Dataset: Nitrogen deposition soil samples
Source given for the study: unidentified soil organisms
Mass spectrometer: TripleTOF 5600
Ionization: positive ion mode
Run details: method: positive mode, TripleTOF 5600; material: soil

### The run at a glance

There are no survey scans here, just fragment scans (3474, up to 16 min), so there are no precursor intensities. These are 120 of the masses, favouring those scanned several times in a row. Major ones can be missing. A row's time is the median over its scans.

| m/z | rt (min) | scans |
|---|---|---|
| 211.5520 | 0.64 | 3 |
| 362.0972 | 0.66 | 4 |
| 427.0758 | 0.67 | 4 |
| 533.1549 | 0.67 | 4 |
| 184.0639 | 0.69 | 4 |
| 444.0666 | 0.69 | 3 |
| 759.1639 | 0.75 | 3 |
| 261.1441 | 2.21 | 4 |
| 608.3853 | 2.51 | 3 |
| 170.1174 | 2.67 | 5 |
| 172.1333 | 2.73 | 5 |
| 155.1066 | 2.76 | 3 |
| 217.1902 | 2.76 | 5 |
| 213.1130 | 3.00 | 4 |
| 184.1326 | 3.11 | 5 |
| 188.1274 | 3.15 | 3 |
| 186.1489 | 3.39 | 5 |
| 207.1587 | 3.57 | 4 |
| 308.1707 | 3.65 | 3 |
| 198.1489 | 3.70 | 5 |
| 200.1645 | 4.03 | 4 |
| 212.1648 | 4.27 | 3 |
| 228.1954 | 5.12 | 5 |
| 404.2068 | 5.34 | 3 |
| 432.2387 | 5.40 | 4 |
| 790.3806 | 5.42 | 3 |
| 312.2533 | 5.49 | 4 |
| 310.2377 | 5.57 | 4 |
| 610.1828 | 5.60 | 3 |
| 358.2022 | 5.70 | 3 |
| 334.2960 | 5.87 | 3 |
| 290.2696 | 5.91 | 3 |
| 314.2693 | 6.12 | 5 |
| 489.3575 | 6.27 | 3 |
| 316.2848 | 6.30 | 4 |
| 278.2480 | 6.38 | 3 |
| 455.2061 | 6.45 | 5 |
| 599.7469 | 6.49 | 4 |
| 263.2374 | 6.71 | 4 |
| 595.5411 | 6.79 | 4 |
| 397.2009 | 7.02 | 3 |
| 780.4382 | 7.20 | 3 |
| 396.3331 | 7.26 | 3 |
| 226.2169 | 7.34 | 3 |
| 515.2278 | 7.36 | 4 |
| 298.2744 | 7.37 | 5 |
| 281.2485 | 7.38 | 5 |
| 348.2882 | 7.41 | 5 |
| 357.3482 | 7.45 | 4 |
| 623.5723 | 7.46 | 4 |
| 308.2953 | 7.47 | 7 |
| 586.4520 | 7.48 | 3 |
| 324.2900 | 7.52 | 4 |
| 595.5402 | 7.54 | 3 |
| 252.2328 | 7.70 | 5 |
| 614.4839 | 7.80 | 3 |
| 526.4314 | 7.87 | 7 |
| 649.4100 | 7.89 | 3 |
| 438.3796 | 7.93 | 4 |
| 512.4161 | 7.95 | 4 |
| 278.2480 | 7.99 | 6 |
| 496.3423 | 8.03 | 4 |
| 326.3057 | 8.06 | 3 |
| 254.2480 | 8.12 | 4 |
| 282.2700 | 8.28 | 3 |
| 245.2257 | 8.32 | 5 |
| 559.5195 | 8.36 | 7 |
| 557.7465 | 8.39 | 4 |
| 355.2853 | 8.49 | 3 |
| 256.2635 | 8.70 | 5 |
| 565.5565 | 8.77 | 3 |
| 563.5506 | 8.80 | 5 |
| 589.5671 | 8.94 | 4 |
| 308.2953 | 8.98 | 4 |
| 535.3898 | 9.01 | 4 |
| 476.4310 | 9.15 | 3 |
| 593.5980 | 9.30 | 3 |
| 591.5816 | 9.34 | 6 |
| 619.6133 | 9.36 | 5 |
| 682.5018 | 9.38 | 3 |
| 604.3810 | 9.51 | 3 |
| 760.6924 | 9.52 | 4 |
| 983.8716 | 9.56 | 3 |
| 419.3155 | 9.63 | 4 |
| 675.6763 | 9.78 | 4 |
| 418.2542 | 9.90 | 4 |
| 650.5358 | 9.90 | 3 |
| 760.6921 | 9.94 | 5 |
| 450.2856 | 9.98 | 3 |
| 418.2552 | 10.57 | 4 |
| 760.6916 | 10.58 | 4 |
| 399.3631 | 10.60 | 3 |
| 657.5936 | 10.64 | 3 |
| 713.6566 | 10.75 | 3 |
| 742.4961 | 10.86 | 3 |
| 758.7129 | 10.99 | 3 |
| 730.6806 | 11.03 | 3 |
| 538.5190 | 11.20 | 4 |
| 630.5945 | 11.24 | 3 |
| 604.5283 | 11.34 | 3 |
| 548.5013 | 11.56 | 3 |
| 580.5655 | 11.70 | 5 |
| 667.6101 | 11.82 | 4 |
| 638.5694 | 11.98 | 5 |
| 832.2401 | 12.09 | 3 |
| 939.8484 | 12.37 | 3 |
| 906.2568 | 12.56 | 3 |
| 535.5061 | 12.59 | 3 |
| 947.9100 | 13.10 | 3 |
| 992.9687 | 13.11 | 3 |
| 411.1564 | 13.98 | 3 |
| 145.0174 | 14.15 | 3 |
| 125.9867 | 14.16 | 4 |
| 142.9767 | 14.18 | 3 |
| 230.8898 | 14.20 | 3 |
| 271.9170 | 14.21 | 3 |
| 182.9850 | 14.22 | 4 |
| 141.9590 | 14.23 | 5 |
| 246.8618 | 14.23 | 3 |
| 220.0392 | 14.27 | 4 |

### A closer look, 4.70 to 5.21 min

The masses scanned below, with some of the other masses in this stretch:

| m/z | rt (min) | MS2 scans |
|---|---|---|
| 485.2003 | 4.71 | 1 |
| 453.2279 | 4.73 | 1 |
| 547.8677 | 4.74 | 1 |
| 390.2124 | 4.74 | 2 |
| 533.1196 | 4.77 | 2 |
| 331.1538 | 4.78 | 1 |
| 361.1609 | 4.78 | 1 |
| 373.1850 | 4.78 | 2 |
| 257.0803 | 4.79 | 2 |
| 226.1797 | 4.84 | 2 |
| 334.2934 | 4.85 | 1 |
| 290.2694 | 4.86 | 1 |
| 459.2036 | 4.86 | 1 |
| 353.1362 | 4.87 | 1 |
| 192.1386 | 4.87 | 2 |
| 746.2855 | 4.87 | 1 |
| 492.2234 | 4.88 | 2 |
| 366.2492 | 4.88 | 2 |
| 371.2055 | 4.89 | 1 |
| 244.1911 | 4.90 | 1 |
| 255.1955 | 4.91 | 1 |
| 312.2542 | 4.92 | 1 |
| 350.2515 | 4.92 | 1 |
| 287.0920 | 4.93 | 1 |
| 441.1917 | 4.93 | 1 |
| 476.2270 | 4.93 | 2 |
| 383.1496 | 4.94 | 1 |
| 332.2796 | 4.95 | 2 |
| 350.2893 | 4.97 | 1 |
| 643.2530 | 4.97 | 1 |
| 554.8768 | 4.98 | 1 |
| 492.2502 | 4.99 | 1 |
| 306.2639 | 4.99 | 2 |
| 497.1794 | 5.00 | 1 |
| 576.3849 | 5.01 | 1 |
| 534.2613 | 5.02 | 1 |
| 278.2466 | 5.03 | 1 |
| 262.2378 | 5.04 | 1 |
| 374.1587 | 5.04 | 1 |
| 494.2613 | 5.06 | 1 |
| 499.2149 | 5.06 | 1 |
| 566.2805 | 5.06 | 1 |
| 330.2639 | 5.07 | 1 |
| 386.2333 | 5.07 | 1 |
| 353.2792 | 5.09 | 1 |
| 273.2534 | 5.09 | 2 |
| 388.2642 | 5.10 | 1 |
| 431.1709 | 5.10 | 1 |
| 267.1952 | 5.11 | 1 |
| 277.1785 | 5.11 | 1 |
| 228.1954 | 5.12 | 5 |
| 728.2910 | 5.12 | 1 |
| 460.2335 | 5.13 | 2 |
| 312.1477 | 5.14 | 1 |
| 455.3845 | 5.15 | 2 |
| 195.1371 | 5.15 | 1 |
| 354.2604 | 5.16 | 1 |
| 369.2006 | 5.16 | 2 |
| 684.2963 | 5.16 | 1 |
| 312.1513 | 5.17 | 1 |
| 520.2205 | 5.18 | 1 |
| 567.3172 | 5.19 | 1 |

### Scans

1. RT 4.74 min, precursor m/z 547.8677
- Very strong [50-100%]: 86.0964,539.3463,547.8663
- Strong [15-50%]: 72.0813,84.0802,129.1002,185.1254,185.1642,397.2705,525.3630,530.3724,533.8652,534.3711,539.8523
Low-mass fragments fit 86.0964 C5H12N+, 84.0802 C5H10N+, 72.0813 C4H10N+. No formula scored well. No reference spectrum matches.

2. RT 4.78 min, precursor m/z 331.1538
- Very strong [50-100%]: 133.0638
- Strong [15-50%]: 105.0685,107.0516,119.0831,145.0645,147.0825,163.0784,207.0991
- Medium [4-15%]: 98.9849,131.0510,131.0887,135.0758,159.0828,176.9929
Ion C19H23O5+, likely [M+H]+ of C19H22O5; structure open.

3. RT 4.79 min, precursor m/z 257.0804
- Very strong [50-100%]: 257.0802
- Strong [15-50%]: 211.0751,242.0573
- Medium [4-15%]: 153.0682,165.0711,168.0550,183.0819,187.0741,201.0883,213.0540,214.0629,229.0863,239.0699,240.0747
Ion C15H13O4+, likely [M+H]+ of C15H12O4; structure open. Estimated probability 0.81.
Peak formulas, by exact mass:
- m/z 165.0711 C13H9+ (loss of C2H4O4)
- m/z 183.0819 C13H11O+ (loss of C2H2O3)
- m/z 187.0741 C12H11O2+ (loss of C3H2O2)
- m/z 211.0751 C14H11O2+ (loss of CH2O2)
- m/z 213.0540 C13H9O3+ (loss of C2H4O)
- m/z 214.0629 C13H10O3+•
- m/z 229.0863 C14H13O3+ (loss of CO)
- m/z 239.0699 C15H11O3+ (loss of H2O)
- m/z 242.0573 C14H10O4+•
- m/z 257.0802 C15H13O4+ (precursor)

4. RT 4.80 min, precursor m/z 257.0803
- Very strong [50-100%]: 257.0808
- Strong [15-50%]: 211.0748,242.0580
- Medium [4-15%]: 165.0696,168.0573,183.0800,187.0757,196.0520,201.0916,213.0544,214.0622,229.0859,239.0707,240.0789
Ion C15H13O4+, likely [M+H]+ of C15H12O4; structure open. Estimated probability 0.80.
Peak formulas, by exact mass:
- m/z 165.0696 C13H9+ (loss of C2H4O4)
- m/z 168.0573 C12H8O+•
- m/z 183.0800 C13H11O+ (loss of C2H2O3)
- m/z 187.0757 C12H11O2+ (loss of C3H2O2)
- m/z 196.0520 C13H8O2+•
- m/z 201.0916 C13H13O2+ (loss of C2O2)
- m/z 211.0748 C14H11O2+ (loss of CH2O2)
- m/z 213.0544 C13H9O3+ (loss of C2H4O)
- m/z 214.0622 C13H10O3+•
- m/z 229.0859 C14H13O3+ (loss of CO)
- m/z 239.0707 C15H11O3+ (loss of H2O)
- m/z 240.0789 C15H12O3+•
- m/z 242.0580 C14H10O4+•
- m/z 257.0808 C15H13O4+ (precursor)

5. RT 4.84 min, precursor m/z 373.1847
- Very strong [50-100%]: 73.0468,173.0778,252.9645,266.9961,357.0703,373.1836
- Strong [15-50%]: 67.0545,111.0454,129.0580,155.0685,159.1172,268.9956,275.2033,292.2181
Low-mass fragments fit 159.1172 C12H15+, 67.0545 C5H7+. No formula scored well. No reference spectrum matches.

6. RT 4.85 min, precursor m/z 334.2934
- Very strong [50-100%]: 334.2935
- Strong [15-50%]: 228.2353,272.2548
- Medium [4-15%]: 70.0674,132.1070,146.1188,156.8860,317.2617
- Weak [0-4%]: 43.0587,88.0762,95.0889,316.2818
Low-mass fragments fit 88.0762 C4H10NO+. No formula scored well. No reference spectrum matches.

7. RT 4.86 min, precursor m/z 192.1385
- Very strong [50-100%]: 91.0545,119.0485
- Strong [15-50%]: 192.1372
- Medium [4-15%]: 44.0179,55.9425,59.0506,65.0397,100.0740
The ion is C12H18NO+. Estimated probability 1.00. Likely class: Benzene and substituted derivatives.
Peak formulas, by exact mass:
- m/z 65.0397 C5H5+
- m/z 91.0545 C7H7+
- m/z 119.0485 C8H7O+ (loss of C4H11N)
- m/z 192.1372 C12H18NO+ (precursor)

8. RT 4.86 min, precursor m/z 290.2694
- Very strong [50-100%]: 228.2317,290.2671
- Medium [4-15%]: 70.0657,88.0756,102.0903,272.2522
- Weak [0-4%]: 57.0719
Ion C16H36NO3+, likely [M+H]+ of C16H35NO3; structure open. Estimated probability 0.78.
Possible structures for C16H35NO3 [M+H]+ (probability):
- N,N-bis(2-hydroxyethyl)dodecan-1-amine oxide, CCCCCCCCCCCC[N+]([O-])(CCO)CCO (0.23)
- 2-[decyl-[2-(2-hydroxyethoxy)ethyl]amino]ethanol, CCCCCCCCCCN(CCO)CCOCCO (0.21)
- 1-[bis(2-hydroxyethyl)amino]dodecan-2-ol, CCCCCCCCCCC(O)CN(CCO)CCO (0.05)
- not listed (0.51)
Peak formulas, by exact mass:
- m/z 70.0657 C4H8N+
- m/z 88.0756 C4H10NO+
- m/z 102.0903 C5H12NO+
- m/z 228.2317 C14H30NO+ (loss of C2H6O2)
- m/z 290.2671 C16H36NO3+ (precursor)

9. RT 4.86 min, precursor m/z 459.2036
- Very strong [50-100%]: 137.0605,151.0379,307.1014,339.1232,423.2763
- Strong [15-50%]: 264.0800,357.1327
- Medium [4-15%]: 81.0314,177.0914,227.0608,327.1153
Tentative formulas, best first: C26H27N4O4+, score 0.12. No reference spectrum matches.

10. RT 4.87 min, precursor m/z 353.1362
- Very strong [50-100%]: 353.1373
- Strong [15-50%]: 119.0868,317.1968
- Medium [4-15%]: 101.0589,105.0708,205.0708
Tentative composition C19H22NaO5+. This ion alone may not settle the call. Estimated probability 0.69.
Peak formulas, by exact mass:
- m/z 101.0589 C5H9O2+
- m/z 105.0708 C8H9+
- m/z 119.0868 C9H11+
- m/z 353.1373 C19H22NaO5+ (precursor)

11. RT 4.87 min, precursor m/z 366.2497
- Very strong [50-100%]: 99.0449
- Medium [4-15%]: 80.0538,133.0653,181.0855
[M+NH4]+ of C17H32O7; best candidate, uncertain: C=CC(=O)OCCOCCOCCOCCOCCOCCCC. Estimated probability 0.60. Likely class: Carboxylic acids and derivatives.
Possible structures for C17H32O7 [M+NH4]+ (probability):
- C=CC(=O)OCCOCCOCCOCCOCCOCCCC (0.60)
- not listed (0.40)
Peak formulas, by exact mass:
- m/z 99.0449 C5H7O2+
- m/z 133.0653 C9H9O+
- m/z 181.0855 C10H13O3+

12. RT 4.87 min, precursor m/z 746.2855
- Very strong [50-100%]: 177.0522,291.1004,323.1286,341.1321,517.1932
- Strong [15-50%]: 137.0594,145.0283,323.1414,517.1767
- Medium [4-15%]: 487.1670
The ion is C40H44NO13+. Estimated probability 0.98.
Peak formulas, by exact mass:
- m/z 137.0594 C8H9O2+
- m/z 145.0283 C9H5O2+
- m/z 291.1004 C19H15O3+
- m/z 323.1286 C20H19O4+
- m/z 323.1414 C24H19O+
- m/z 341.1321 C27H17+
- m/z 517.1932 C23H33O13+

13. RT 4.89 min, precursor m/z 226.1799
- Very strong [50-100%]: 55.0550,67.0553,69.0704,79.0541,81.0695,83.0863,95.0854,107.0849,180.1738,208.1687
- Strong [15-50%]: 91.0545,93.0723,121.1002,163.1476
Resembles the [M+H-H2O]+ spectrum of FA 13:1;O2 (m/z 227.1642); the precursor differs by +HN -O. Ion formula C13H24NO2+. The scaffold is a hypothesis.
Peak formulas, by exact mass:
- m/z 55.0550 C4H7+
- m/z 67.0553 C5H7+
- m/z 69.0704 C5H9+
- m/z 79.0541 C6H7+
- m/z 81.0695 C6H9+
- m/z 83.0863 C6H11+
- m/z 95.0854 C7H11+
- m/z 107.0849 C8H11+
- m/z 121.1002 C9H13+
- m/z 163.1476 C12H19+ (loss of CH5NO2)
- m/z 180.1738 C12H22N+ (loss of CH2O2)

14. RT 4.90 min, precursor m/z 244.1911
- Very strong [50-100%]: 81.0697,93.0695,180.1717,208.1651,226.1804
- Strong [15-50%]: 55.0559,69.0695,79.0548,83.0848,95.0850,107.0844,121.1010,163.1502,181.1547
Ion C13H26NO3+, likely [M+H]+ of C13H25NO3; structure open.

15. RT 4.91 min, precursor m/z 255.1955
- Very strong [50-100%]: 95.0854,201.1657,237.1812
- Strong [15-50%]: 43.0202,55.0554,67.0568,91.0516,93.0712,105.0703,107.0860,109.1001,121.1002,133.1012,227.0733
The ion is C15H27O3+.

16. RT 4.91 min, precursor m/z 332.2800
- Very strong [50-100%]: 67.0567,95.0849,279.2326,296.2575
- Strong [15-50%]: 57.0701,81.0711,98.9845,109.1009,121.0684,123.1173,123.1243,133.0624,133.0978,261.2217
The ion is C18H38NO4+. Estimated probability 0.98.
Peak formulas, by exact mass:
- m/z 57.0701 C4H9+
- m/z 81.0711 C6H9+
- m/z 95.0849 C7H11+
- m/z 109.1009 C8H13+
- m/z 123.1173 C9H15+
- m/z 261.2217 C18H29O+
- m/z 279.2326 C18H31O2+ (loss of 2 H2O + NH3)
- m/z 296.2575 C18H34NO2+ (loss of 2 H2O)

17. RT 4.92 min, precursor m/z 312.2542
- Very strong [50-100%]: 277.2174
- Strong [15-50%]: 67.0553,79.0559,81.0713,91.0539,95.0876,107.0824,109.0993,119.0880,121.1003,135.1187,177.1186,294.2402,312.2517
The ion is C18H34NO3+. A better scan would help confirm this.

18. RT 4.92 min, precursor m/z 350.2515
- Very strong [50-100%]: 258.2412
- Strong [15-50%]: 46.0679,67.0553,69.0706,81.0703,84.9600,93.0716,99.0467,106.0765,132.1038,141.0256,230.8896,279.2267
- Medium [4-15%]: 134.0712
Low-mass fragments fit 81.0703 C6H9+, 69.0706 C5H9+, 67.0553 C5H7+. No formula scored well. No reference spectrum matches.

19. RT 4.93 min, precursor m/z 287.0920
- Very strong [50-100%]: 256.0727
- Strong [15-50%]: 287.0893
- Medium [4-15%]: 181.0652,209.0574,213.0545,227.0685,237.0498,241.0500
Ion C16H15O5+, likely [M+H]+ of C16H14O5; structure open. Estimated probability 0.82.
Peak formulas, by exact mass:
- m/z 181.0652 C13H9O+
- m/z 213.0545 C13H9O3+ (loss of C3H6O2)
- m/z 241.0500 C14H9O4+ (loss of C2H6O)
- m/z 256.0727 C15H12O4+•
- m/z 287.0893 C16H15O5+ (precursor)

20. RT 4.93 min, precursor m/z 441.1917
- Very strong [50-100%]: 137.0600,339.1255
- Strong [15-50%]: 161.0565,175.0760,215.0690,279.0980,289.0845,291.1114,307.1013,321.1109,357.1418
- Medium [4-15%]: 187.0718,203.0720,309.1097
The ion is C25H29O7+. A better scan would help confirm this.

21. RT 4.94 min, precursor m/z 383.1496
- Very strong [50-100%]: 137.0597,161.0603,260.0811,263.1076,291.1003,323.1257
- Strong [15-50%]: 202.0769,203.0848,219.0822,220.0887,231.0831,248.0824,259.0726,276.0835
The ion is C22H23O6+. Estimated probability 1.00.
Peak formulas, by exact mass:
- m/z 137.0597 C8H9O2+
- m/z 161.0603 C10H9O2+
- m/z 202.0769 C16H10+•
- m/z 203.0848 C16H11+
- m/z 219.0822 C16H11O+
- m/z 220.0887 C16H12O+•
- m/z 248.0824 C17H12O2+•
- m/z 263.1076 C18H15O2+
- m/z 291.1003 C19H15O3+ (loss of C3H8O3)
- m/z 323.1257 C20H19O4+ (loss of C2H4O2)

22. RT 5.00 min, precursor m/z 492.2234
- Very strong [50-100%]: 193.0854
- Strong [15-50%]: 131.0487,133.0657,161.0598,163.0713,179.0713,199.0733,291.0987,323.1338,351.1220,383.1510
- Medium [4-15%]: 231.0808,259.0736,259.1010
Ion C25H34NO9+, likely [M+NH4]+ of C25H30O9; structure open. Estimated probability 0.98. Likely class: Phenols.
Possible structures for C25H30O9 [M+NH4]+ (probability):
- COCC=Cc1ccc(OC(COC(C)=O)C(OC(C)=O)c2ccc(O)c(OC)c2)c(OC)c1 (in silico) (0.09)
- COc1cc(C(OC)C(COC(C)=O)Oc2ccc(C=CCOC(C)=O)cc2OC)ccc1O (in silico) (0.08)
- not listed (0.83)
Peak formulas, by exact mass:
- m/z 131.0487 C9H7O+
- m/z 133.0657 C9H9O+
- m/z 161.0598 C10H9O2+
- m/z 179.0713 C10H11O3+
- m/z 193.0854 C11H13O3+
- m/z 231.0808 C17H11O+
- m/z 259.0736 C18H11O2+
- m/z 259.1010 C8H19O9+
- m/z 323.1338 C13H23O9+
- m/z 383.1510 C22H23O6+

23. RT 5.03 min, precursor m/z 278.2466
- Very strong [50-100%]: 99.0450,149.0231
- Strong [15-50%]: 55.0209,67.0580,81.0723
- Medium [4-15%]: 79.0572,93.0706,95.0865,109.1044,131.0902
Low-mass fragments fit 93.0706 C7H9+. No formula scored well. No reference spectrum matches.

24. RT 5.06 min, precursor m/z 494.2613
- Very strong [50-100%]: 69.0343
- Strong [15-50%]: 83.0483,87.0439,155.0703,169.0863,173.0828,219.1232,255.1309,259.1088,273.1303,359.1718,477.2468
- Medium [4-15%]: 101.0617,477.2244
The ion is C22H40NO11+. Estimated probability 0.99. Likely class: Carboxylic acids and derivatives.
Peak formulas, by exact mass:
- m/z 69.0343 C4H5O+
- m/z 83.0483 C5H7O+
- m/z 87.0439 C4H7O2+
- m/z 155.0703 C8H11O3+
- m/z 169.0863 C9H13O3+
- m/z 173.0828 C11H11NO+•
- m/z 219.1232 C10H19O5+
- m/z 359.1718 C17H27O8+

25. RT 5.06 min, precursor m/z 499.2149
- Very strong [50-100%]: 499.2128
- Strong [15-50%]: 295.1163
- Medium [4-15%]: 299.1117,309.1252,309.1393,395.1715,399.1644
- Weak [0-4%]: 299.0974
Ion C22H36NaO11+, likely [M+Na]+ of C22H36O11; structure open. Estimated probability 0.93. Likely class: Carboxylic acids and derivatives. This ion alone may not settle the call.
Peak formulas, by exact mass:
- m/z 299.0974 C10H19O10+
- m/z 395.1715 C20H27O8+
- m/z 499.2128 C22H36NaO11+ (precursor)

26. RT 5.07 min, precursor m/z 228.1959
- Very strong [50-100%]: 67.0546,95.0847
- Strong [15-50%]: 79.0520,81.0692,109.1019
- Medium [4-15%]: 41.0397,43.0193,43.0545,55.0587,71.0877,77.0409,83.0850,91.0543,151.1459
The ion is C13H26NO2+. Estimated probability 1.00.
Peak formulas, by exact mass:
- m/z 41.0397 C3H5+
- m/z 43.0545 C3H7+
- m/z 67.0546 C5H7+
- m/z 81.0692 C6H9+
- m/z 83.0850 C6H11+
- m/z 91.0543 C7H7+
- m/z 95.0847 C7H11+
- m/z 109.1019 C8H13+

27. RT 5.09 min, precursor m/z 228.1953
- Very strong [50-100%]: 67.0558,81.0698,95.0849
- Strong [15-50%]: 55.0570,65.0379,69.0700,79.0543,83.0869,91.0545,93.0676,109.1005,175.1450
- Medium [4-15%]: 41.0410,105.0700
The ion is C13H26NO2+. Estimated probability 1.00.
Peak formulas, by exact mass:
- m/z 65.0379 C5H5+
- m/z 69.0700 C5H9+
- m/z 79.0543 C6H7+
- m/z 81.0698 C6H9+
- m/z 91.0545 C7H7+
- m/z 95.0849 C7H11+
- m/z 105.0700 C8H9+
- m/z 109.1005 C8H13+

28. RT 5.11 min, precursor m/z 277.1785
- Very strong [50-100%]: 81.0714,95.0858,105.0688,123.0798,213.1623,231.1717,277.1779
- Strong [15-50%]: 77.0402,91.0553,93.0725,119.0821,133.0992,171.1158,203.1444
Precursor loses CH2O2 to 231.1717, CH2O2 + H2O to 213.1623. Low-mass fragments fit 95.0858 C7H11+. No formula scored well. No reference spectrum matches.

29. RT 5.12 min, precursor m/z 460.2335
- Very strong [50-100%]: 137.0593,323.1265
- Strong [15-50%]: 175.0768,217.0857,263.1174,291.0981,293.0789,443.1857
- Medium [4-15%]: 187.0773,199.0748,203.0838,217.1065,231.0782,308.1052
The ion is C25H34NO7+. A better scan would help confirm this.

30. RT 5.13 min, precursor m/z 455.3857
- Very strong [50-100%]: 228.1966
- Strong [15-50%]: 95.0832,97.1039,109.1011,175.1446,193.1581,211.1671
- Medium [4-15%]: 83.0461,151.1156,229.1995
The ion at 228.1966 would be the monomer if this is a proton-bound dimer. Low-mass fragments fit 109.1011 C8H13+. Tentative formulas, best first: C26H51N2O4+, score 0.28. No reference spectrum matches.

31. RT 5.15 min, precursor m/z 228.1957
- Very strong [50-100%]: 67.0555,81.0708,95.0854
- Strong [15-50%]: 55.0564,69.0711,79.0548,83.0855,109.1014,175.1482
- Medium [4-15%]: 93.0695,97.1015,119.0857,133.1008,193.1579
The ion is C13H26NO2+. Estimated probability 1.00. Likely class: Fatty Acyls.
Peak formulas, by exact mass:
- m/z 67.0555 C5H7+
- m/z 69.0711 C5H9+
- m/z 79.0548 C6H7+
- m/z 81.0708 C6H9+
- m/z 83.0855 C6H11+
- m/z 93.0695 C7H9+
- m/z 95.0854 C7H11+
- m/z 97.1015 C7H13+
- m/z 109.1014 C8H13+
- m/z 119.0857 C9H11+
- m/z 133.1008 C10H13+
- m/z 175.1482 C13H19+ (loss of 2 H2O + NH3)
- m/z 193.1579 C13H21O+ (loss of H2O + NH3)

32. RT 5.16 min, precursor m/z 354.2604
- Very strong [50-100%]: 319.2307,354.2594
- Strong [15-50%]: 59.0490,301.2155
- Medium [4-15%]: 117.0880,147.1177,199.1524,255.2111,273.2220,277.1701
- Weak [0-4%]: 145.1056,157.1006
Tentative composition C18H37NNaO4+. This ion alone may not settle the call.

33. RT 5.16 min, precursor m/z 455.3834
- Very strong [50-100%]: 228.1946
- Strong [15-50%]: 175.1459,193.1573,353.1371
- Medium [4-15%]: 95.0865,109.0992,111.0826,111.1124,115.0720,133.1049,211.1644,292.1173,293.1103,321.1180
The ion at 228.1946 would be the monomer if this is a proton-bound dimer. Low-mass fragments fit 95.0865 C7H11+. Tentative formulas, best first: C26H51N2O4+, score 0.12. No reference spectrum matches.

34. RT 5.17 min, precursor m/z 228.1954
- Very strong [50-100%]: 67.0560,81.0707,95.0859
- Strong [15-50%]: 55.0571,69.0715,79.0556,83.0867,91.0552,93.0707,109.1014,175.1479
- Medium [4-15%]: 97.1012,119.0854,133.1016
The ion is C13H26NO2+. Estimated probability 1.00.
Peak formulas, by exact mass:
- m/z 81.0707 C6H9+
- m/z 83.0867 C6H11+
- m/z 91.0552 C7H7+
- m/z 93.0707 C7H9+
- m/z 95.0859 C7H11+
- m/z 97.1012 C7H13+
- m/z 109.1014 C8H13+
- m/z 119.0854 C9H11+
- m/z 133.1016 C10H13+
- m/z 175.1479 C13H19+ (loss of 2 H2O + NH3)

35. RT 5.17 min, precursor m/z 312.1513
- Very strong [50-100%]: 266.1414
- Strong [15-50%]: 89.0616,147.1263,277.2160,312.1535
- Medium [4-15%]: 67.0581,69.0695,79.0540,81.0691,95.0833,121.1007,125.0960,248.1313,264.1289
Low-mass fragments fit 121.1007 C9H13+, 79.0540 C6H7+, 69.0695 C5H9+. No formula scored well. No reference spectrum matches.

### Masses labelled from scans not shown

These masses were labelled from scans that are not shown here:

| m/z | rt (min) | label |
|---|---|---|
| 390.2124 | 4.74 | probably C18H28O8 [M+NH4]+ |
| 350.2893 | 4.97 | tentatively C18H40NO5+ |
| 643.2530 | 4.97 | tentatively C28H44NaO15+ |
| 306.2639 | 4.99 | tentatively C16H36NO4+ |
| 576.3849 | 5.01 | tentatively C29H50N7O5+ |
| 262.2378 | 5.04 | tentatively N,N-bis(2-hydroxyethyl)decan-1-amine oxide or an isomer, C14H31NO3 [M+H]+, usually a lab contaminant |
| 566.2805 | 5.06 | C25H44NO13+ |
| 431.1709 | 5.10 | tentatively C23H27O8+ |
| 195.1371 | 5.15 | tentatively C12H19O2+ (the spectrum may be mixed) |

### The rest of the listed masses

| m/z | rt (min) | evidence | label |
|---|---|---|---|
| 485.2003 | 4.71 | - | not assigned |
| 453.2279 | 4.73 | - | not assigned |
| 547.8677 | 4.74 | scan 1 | not assigned |
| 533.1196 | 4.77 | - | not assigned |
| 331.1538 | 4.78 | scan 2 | probably C19H22O5 [M+H]+ |
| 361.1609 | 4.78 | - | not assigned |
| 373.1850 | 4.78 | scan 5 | not assigned |
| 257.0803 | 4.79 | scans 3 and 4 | probably C15H12O4 [M+H]+ |
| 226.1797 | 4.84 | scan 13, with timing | probably [M+H-H2O]+ of the molecule that gives 244.1911 (C13H25NO3) |
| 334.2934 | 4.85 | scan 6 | not assigned |
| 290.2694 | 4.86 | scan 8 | probably C16H35NO3 [M+H]+ |
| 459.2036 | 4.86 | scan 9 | not assigned |
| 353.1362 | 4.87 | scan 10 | tentatively C19H22NaO5+ |
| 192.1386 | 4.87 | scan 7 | C12H18NO+ |
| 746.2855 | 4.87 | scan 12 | C40H44NO13+ |
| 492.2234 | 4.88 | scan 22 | probably C25H30O9 [M+NH4]+ |
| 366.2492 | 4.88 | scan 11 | tentatively C=CC(=O)OCCOCCOCCOCCOCCOCCCC, C17H32O7 [M+NH4]+, usually a lab contaminant |
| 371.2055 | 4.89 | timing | probably [M+Na]+ of the molecule that gives 366.2492 (tentatively C=CC(=O)OCCOCCOCCOCCOCCOCCCC), usually a lab contaminant |
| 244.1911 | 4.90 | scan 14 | probably C13H25NO3 [M+H]+ |
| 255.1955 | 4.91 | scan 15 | probably C15H27O3+ |
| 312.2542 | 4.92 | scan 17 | probably C18H34NO3+ |
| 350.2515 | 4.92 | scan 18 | not assigned |
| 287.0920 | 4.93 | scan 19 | probably C16H14O5 [M+H]+ |
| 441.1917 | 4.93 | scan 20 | probably C25H29O7+ |
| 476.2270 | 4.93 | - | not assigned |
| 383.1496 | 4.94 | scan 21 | C22H23O6+ |
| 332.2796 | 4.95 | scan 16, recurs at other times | C18H38NO4+ (perhaps background, or a peak's tail) |
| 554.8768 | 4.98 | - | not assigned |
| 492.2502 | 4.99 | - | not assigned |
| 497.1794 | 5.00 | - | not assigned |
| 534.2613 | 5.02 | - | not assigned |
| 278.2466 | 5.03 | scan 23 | not assigned |
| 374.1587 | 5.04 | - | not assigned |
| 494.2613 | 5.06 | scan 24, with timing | probably [M+NH4]+ of the molecule that gives 499.2149 (C22H36O11) |
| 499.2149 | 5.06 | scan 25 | probably C22H36O11 [M+Na]+ |
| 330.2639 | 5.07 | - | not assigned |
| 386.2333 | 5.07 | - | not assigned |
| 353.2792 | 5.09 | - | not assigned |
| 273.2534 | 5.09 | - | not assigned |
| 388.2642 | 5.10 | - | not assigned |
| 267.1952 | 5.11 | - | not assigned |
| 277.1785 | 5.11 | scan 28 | not assigned |
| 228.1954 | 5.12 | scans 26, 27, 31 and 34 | C13H26NO2+ |
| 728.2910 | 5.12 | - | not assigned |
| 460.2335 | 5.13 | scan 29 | probably C25H34NO7+ |
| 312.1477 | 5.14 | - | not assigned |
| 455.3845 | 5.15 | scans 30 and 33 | not assigned |
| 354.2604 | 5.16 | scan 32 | tentatively C18H37NNaO4+ |
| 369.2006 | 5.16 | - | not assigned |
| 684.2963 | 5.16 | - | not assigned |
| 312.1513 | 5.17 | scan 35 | not assigned |
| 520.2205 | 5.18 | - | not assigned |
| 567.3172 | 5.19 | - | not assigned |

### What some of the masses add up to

- At 4.88 min, 2 masses probably come from one molecule, tentatively C=CC(=O)OCCOCCOCCOCCOCCOCCCC (C17H32O7), usually a lab contaminant: 366.2492 [M+NH4]+ and 371.2055 [M+Na]+.
- At 4.90 min, 2 masses probably come from one molecule, C13H25NO3: 244.1911 [M+H]+ and 226.1797 [M+H-H2O]+.
- At 5.06 min, 2 masses probably come from one molecule, C22H36O11: 499.2149 [M+Na]+ and 494.2613 [M+NH4]+.